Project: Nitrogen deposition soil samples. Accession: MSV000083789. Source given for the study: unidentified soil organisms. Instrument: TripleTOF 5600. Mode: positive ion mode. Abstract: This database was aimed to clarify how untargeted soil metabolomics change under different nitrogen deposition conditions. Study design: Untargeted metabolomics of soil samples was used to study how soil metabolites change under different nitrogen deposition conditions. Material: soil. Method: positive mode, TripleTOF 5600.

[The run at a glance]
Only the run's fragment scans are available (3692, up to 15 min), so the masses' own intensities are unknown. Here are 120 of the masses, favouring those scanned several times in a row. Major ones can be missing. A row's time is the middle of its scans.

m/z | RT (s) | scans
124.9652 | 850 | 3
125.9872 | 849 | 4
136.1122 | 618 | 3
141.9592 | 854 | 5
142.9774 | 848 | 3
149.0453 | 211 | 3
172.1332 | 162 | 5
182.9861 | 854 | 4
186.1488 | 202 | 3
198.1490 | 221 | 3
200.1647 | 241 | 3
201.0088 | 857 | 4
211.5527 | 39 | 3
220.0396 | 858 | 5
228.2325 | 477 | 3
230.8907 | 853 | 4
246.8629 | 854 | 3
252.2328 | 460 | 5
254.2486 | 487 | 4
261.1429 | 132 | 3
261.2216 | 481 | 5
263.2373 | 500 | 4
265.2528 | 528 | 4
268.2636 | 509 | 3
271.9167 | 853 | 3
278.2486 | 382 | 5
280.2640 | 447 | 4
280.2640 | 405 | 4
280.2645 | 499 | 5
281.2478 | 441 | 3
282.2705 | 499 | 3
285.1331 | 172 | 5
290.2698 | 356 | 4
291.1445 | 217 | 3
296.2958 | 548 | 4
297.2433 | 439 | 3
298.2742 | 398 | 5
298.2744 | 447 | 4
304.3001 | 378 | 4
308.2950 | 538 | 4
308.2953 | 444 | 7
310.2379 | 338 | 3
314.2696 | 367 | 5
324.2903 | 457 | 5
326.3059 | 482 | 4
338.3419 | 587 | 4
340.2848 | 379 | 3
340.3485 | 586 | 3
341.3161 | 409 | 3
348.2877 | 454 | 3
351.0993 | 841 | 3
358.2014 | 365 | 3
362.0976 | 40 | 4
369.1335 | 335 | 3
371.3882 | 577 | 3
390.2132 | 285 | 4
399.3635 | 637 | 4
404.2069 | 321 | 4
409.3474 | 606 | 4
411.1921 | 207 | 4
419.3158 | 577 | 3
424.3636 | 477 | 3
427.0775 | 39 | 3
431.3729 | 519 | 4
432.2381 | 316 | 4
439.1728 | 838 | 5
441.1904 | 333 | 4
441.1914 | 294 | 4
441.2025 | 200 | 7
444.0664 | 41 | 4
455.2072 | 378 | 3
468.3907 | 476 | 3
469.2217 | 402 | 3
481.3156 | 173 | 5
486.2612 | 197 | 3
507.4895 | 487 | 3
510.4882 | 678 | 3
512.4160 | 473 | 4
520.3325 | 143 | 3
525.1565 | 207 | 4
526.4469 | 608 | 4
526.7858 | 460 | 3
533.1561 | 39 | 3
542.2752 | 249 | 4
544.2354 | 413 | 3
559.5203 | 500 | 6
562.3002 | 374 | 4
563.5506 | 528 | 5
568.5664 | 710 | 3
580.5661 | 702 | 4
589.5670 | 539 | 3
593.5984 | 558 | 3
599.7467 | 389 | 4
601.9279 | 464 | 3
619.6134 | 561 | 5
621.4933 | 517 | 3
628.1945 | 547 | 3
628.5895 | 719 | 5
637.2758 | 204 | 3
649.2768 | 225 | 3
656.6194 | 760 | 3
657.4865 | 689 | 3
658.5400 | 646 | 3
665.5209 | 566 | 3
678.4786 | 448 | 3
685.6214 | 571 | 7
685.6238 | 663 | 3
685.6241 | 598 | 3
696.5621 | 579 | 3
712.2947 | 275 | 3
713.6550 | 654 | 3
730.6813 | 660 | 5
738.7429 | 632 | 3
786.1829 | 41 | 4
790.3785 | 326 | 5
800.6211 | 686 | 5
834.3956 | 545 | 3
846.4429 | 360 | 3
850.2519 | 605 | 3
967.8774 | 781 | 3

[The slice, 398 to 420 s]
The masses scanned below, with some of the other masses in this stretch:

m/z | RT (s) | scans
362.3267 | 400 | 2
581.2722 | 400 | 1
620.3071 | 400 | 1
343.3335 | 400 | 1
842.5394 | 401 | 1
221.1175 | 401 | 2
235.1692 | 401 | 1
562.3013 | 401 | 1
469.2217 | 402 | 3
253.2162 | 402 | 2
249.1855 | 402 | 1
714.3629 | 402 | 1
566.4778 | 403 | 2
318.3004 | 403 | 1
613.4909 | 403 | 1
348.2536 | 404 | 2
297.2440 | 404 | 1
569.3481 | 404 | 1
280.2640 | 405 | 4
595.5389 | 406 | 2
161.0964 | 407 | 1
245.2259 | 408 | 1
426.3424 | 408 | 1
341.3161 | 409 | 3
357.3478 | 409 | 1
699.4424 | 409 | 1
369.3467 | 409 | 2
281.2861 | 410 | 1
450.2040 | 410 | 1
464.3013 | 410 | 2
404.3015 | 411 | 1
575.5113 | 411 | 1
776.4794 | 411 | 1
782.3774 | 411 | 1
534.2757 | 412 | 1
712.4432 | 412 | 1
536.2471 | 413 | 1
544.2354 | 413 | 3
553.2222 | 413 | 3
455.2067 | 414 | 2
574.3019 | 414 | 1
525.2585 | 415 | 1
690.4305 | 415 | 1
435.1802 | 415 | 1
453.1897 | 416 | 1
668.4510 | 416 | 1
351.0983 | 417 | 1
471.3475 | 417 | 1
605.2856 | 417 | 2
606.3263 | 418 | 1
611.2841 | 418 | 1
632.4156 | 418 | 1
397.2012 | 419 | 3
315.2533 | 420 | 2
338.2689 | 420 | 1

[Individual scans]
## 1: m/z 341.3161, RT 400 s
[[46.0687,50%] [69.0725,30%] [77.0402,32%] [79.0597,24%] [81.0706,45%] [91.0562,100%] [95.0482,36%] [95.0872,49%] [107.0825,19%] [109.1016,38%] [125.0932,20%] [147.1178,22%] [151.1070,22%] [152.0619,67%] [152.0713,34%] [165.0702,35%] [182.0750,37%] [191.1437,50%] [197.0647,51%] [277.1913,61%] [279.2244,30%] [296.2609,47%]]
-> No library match. No confident formula. Losses from the precursor: C2H7N to 296.2609. Small ions: 109.1016 C8H13+, 95.0872 C7H11+, 81.0706 C6H9+.

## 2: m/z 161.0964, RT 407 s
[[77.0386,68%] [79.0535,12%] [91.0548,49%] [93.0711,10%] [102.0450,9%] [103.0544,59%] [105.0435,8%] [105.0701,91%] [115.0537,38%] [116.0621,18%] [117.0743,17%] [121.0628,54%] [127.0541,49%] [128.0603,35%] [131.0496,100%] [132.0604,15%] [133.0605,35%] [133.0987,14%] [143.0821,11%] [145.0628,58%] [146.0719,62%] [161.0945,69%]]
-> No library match. Candidate ion formulas, none certain: C11H13O+, score 0.93. Under C11H13O+: fragment formulas: 131.0496 C9H7O+, 127.0541 C10H7+, 115.0537 C9H7+, 105.0701 C8H9+, 103.0544 C8H7+, 93.0711 C7H9+, 91.0548 C7H7+, 79.0535 C6H7+, 77.0386 C6H5+. Losses from the precursor: C2H6O to 115.0537.

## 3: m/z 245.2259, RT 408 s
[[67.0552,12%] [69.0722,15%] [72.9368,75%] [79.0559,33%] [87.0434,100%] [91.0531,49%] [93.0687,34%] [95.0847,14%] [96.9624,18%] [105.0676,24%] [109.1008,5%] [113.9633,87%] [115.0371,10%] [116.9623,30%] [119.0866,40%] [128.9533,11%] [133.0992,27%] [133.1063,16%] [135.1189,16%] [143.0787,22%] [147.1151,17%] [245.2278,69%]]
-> Tentative composition C18H29+. This ion alone may not settle the call. Some main peaks are unassigned, so the spectrum may be mixed.

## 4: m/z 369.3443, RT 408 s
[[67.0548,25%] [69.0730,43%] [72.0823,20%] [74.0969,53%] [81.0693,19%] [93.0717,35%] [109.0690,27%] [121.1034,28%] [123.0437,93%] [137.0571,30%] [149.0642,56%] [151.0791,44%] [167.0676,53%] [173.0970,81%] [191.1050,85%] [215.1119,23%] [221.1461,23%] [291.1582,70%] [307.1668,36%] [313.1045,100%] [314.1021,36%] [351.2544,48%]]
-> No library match. No confident formula. Small ions: 93.0717 C7H9+, 74.0969 C4H12N+, 72.0823 C4H10N+, 67.0548 C5H7+.

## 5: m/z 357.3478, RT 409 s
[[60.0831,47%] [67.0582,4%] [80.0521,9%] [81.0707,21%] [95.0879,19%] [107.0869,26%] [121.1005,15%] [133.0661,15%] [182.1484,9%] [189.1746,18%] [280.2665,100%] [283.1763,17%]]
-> Tentative composition C21H45N2O2+. A better scan would help confirm this. Confidence 0.80.
Peak formulas, by exact mass:
- m/z 81.0707 C6H9+
- m/z 107.0869 C8H11+
- m/z 121.1005 C9H13+
- m/z 280.2665 C18H34NO+

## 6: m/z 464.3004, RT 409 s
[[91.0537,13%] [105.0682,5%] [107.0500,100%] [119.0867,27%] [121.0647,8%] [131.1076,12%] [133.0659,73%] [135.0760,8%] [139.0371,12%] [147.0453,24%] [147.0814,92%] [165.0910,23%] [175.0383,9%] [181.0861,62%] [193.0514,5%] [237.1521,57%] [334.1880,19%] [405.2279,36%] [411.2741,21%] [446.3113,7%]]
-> Ion formula C26H42NO6+; adduct and structure open. Confidence 0.95.
Peak formulas, by exact mass:
- m/z 91.0537 C7H7+
- m/z 107.0500 C7H7O+
- m/z 119.0867 C9H11+
- m/z 121.0647 C8H9O+
- m/z 131.1076 C7H15O2+
- m/z 133.0659 C9H9O+
- m/z 147.0453 C9H7O2+
- m/z 147.0814 C10H11O+
- m/z 165.0910 C10H13O2+
- m/z 175.0383 C10H7O3+
- m/z 181.0861 C10H13O3+
- m/z 193.0514 C10H9O4+
- m/z 405.2279 C23H33O6+ loss of C3H9N
- m/z 411.2741 C23H39O6+ loss of C3H3N

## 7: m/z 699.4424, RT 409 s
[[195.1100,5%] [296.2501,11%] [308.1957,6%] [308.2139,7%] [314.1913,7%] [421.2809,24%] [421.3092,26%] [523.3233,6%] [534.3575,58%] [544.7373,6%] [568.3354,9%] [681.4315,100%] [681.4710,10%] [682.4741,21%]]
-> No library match. Candidate ion formulas, none certain: C36H63N2O11+, score 0.19. Losses from the precursor: H2O to 681.4315.

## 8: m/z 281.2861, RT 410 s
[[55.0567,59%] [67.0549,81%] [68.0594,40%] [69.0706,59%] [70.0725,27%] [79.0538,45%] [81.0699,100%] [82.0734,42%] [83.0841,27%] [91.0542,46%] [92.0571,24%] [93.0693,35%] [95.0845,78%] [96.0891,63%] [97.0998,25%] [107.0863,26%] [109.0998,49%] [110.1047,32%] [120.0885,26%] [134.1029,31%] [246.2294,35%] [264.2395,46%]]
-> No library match. No confident formula. Small ions: 69.0706 C5H9+, 67.0549 C5H7+.

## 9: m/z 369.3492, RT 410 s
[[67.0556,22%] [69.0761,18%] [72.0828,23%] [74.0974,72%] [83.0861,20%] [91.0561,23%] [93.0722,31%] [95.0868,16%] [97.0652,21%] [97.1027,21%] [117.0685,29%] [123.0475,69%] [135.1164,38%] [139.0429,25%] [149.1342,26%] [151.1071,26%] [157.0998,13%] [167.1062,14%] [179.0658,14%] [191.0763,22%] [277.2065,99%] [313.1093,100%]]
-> Tentative composition C22H45N2O2+. A better scan would help confirm this.

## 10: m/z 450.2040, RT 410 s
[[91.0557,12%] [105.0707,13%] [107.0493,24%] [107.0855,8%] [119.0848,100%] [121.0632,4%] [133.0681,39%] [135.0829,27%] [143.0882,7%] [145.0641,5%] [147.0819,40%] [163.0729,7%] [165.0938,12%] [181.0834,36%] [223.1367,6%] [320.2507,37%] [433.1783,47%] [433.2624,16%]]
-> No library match. Candidate ion formulas, none certain: C22H32N3O5S+, score 0.22. Losses from the precursor: NH3 to 433.1783. Small ions: 105.0707 C8H9+.

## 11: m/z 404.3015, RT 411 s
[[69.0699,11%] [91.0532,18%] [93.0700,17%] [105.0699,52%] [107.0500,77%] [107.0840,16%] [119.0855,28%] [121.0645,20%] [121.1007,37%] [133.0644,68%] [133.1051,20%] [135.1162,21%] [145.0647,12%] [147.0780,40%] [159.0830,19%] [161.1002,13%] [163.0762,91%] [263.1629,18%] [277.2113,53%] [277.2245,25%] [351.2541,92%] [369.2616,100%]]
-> Tentative composition C21H42NO6+. This spectrum alone may not be enough to confirm it. Confidence 0.57.
Peak formulas, by exact mass:
- m/z 69.0699 C5H9+
- m/z 91.0532 C7H7+
- m/z 93.0700 C7H9+
- m/z 105.0699 C8H9+
- m/z 107.0500 C7H7O+
- m/z 119.0855 C9H11+
- m/z 121.0645 C8H9O+
- m/z 121.1007 C9H13+
- m/z 133.0644 C9H9O+
- m/z 135.1162 C10H15+
- m/z 145.0647 C10H9O+
- m/z 163.0762 C10H11O2+
- m/z 351.2541 C21H35O4+ loss of 2 H2O + NH3
- m/z 369.2616 C21H37O5+ loss of H2O + NH3

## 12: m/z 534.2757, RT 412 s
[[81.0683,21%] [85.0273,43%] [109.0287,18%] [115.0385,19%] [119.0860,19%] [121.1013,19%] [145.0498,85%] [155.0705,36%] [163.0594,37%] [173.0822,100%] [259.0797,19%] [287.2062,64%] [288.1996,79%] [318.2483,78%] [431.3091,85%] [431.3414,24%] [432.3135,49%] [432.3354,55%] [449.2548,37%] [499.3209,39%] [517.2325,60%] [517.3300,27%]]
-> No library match. No confident formula. Small ions: 119.0860 C9H11+.

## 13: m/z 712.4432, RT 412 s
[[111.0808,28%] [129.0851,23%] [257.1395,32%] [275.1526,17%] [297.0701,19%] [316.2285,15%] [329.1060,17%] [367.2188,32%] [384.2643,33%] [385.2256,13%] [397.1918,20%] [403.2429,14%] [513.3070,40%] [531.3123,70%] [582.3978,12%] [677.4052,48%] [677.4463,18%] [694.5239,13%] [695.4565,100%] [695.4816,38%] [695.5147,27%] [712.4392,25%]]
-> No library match. No confident formula. Losses from the precursor: H2O + NH3 to 677.4052.

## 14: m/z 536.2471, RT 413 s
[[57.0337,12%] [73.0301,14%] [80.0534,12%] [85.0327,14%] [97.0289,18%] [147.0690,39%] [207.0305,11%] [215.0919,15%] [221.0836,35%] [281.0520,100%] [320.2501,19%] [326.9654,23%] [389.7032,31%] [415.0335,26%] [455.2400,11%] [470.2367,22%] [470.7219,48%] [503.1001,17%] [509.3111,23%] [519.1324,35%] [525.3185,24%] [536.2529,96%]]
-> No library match. No confident formula. Small ions: 73.0301 C3H5O2+, 57.0337 C3H5O+.

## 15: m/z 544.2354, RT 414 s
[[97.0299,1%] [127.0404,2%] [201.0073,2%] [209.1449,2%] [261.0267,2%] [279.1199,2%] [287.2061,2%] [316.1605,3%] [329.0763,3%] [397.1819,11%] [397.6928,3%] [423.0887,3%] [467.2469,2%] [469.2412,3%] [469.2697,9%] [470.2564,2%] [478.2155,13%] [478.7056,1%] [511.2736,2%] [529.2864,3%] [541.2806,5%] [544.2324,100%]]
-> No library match. No confident formula. Small ions: 97.0299 C5H5O2+.

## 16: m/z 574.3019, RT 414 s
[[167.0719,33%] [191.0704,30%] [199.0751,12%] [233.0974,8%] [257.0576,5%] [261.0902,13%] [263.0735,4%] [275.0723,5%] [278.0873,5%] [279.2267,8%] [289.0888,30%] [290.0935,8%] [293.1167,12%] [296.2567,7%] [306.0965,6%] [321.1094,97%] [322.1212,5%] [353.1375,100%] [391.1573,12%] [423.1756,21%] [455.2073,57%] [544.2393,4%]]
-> Ion formula C31H44NO9+; adduct and structure open. Confidence 0.98. Likely class: 2-arylbenzofuran flavonoids.
Peak formulas, by exact mass:
- m/z 167.0719 C9H11O3+
- m/z 191.0704 C11H11O3+
- m/z 199.0751 C13H11O2+
- m/z 233.0974 C17H13O+
- m/z 261.0902 C18H13O2+
- m/z 275.0723 C18H11O3+
- m/z 278.0873 C10H16NO8+
- m/z 289.0888 C19H13O3+
- m/z 293.1167 C19H17O3+
- m/z 296.2567 C18H34NO2+
- m/z 306.0965 C15H16NO6+
- m/z 353.1375 C21H21O5+
- m/z 455.2073 C26H31O7+

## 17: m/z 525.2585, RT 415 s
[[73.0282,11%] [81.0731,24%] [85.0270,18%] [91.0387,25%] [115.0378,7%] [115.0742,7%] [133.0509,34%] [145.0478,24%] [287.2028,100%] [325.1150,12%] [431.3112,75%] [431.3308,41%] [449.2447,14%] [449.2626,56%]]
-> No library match. No confident formula. Small ions: 91.0387 C3H7O3+, 73.0282 C3H5O2+.

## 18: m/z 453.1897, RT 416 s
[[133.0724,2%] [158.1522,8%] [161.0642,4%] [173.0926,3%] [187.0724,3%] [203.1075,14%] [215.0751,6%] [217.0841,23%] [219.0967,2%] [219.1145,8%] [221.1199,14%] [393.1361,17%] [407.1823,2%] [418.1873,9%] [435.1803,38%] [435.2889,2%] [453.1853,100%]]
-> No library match. Candidate ion formulas, none certain: C25H26N4NaO3+, score 0.24. Losses from the precursor: H2O to 435.1803.

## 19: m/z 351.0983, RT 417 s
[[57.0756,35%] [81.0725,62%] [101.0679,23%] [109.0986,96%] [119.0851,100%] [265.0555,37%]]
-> Tentative composition C19H20KO4+. This ion alone may not settle the call.

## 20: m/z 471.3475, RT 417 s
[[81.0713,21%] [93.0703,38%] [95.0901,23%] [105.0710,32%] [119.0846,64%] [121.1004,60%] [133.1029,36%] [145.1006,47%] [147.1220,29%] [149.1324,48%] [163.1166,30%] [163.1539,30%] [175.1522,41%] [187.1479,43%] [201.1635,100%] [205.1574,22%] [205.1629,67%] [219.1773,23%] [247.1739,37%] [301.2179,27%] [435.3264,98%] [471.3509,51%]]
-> Ion formula C30H47O4+; adduct and structure open. Confidence 0.99. Likely class: Prenol lipids.
Peak formulas, by exact mass:
- m/z 81.0713 C6H9+
- m/z 93.0703 C7H9+
- m/z 105.0710 C8H9+
- m/z 119.0846 C9H11+
- m/z 121.1004 C9H13+
- m/z 133.1029 C10H13+
- m/z 145.1006 C11H13+
- m/z 149.1324 C11H17+
- m/z 187.1479 C14H19+
- m/z 201.1635 C15H21+
- m/z 205.1574 C14H21O+
- m/z 301.2179 C20H29O2+
- m/z 435.3264 C30H43O2+ loss of 2 H2O
- m/z 471.3509 C30H47O4+ (precursor)

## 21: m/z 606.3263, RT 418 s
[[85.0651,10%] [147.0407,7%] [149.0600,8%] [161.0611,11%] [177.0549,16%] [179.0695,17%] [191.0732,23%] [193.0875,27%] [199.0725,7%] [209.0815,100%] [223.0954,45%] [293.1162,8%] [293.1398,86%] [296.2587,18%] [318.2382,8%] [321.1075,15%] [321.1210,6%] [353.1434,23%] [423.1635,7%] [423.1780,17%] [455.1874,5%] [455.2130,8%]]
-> Ion formula C32H48NO10+; adduct and structure open. Confidence 0.95.
Peak formulas, by exact mass:
- m/z 85.0651 C5H9O+
- m/z 149.0600 C9H9O2+
- m/z 161.0611 C10H9O2+
- m/z 177.0549 C10H9O3+
- m/z 179.0695 C10H11O3+
- m/z 193.0875 C11H13O3+
- m/z 209.0815 C11H13O4+
- m/z 223.0954 C12H15O4+
- m/z 293.1162 C19H17O3+
- m/z 293.1398 C16H21O5+
- m/z 296.2587 C18H34NO2+
- m/z 321.1210 C13H21O9+
- m/z 353.1434 C14H25O10+
- m/z 423.1635 C21H27O9+

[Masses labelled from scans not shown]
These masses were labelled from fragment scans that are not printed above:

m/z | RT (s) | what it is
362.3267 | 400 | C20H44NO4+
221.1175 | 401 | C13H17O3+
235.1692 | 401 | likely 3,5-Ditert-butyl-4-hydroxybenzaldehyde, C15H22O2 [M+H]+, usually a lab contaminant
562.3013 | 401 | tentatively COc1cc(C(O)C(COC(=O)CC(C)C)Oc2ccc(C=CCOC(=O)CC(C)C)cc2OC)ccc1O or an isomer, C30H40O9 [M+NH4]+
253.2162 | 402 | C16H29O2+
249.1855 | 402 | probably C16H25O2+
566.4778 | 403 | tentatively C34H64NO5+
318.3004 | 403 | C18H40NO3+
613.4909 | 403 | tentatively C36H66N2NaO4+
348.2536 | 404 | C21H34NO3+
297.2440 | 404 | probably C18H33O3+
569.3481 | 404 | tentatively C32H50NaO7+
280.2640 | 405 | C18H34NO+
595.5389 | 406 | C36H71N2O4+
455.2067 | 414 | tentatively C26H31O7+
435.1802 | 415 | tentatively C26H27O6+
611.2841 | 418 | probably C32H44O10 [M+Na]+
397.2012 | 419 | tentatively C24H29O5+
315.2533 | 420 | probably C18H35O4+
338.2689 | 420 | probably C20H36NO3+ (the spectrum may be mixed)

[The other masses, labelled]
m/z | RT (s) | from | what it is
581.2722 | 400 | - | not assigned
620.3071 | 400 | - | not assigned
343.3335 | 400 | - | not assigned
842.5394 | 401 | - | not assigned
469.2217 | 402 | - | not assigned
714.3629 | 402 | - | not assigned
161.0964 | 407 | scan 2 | not assigned
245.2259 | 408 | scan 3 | tentatively C18H29+ (the spectrum may be mixed)
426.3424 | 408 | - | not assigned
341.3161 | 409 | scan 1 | not assigned
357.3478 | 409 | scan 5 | tentatively C21H45N2O2+
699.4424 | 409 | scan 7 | not assigned
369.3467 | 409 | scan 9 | tentatively C22H45N2O2+
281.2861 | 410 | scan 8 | not assigned
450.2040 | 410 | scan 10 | not assigned
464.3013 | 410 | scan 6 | C26H42NO6+
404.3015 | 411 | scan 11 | tentatively C21H42NO6+
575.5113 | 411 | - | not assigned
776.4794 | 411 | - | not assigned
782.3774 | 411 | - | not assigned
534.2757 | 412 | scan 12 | not assigned
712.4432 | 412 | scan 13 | not assigned
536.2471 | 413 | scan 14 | not assigned
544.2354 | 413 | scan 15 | not assigned
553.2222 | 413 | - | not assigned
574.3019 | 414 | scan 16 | C31H44NO9+
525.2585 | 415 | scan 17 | not assigned
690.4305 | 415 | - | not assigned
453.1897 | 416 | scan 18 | not assigned
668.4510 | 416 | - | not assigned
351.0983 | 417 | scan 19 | tentatively C19H20KO4+
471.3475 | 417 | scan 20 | C30H47O4+
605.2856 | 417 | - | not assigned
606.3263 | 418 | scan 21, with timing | probably [M+NH4]+ of the molecule that gives 611.2841 (C32H44O10)
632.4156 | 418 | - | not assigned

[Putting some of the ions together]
- At 418 s, 2 masses probably come from one molecule, C32H44O10: 611.2841 [M+Na]+ and 606.3263 [M+NH4]+.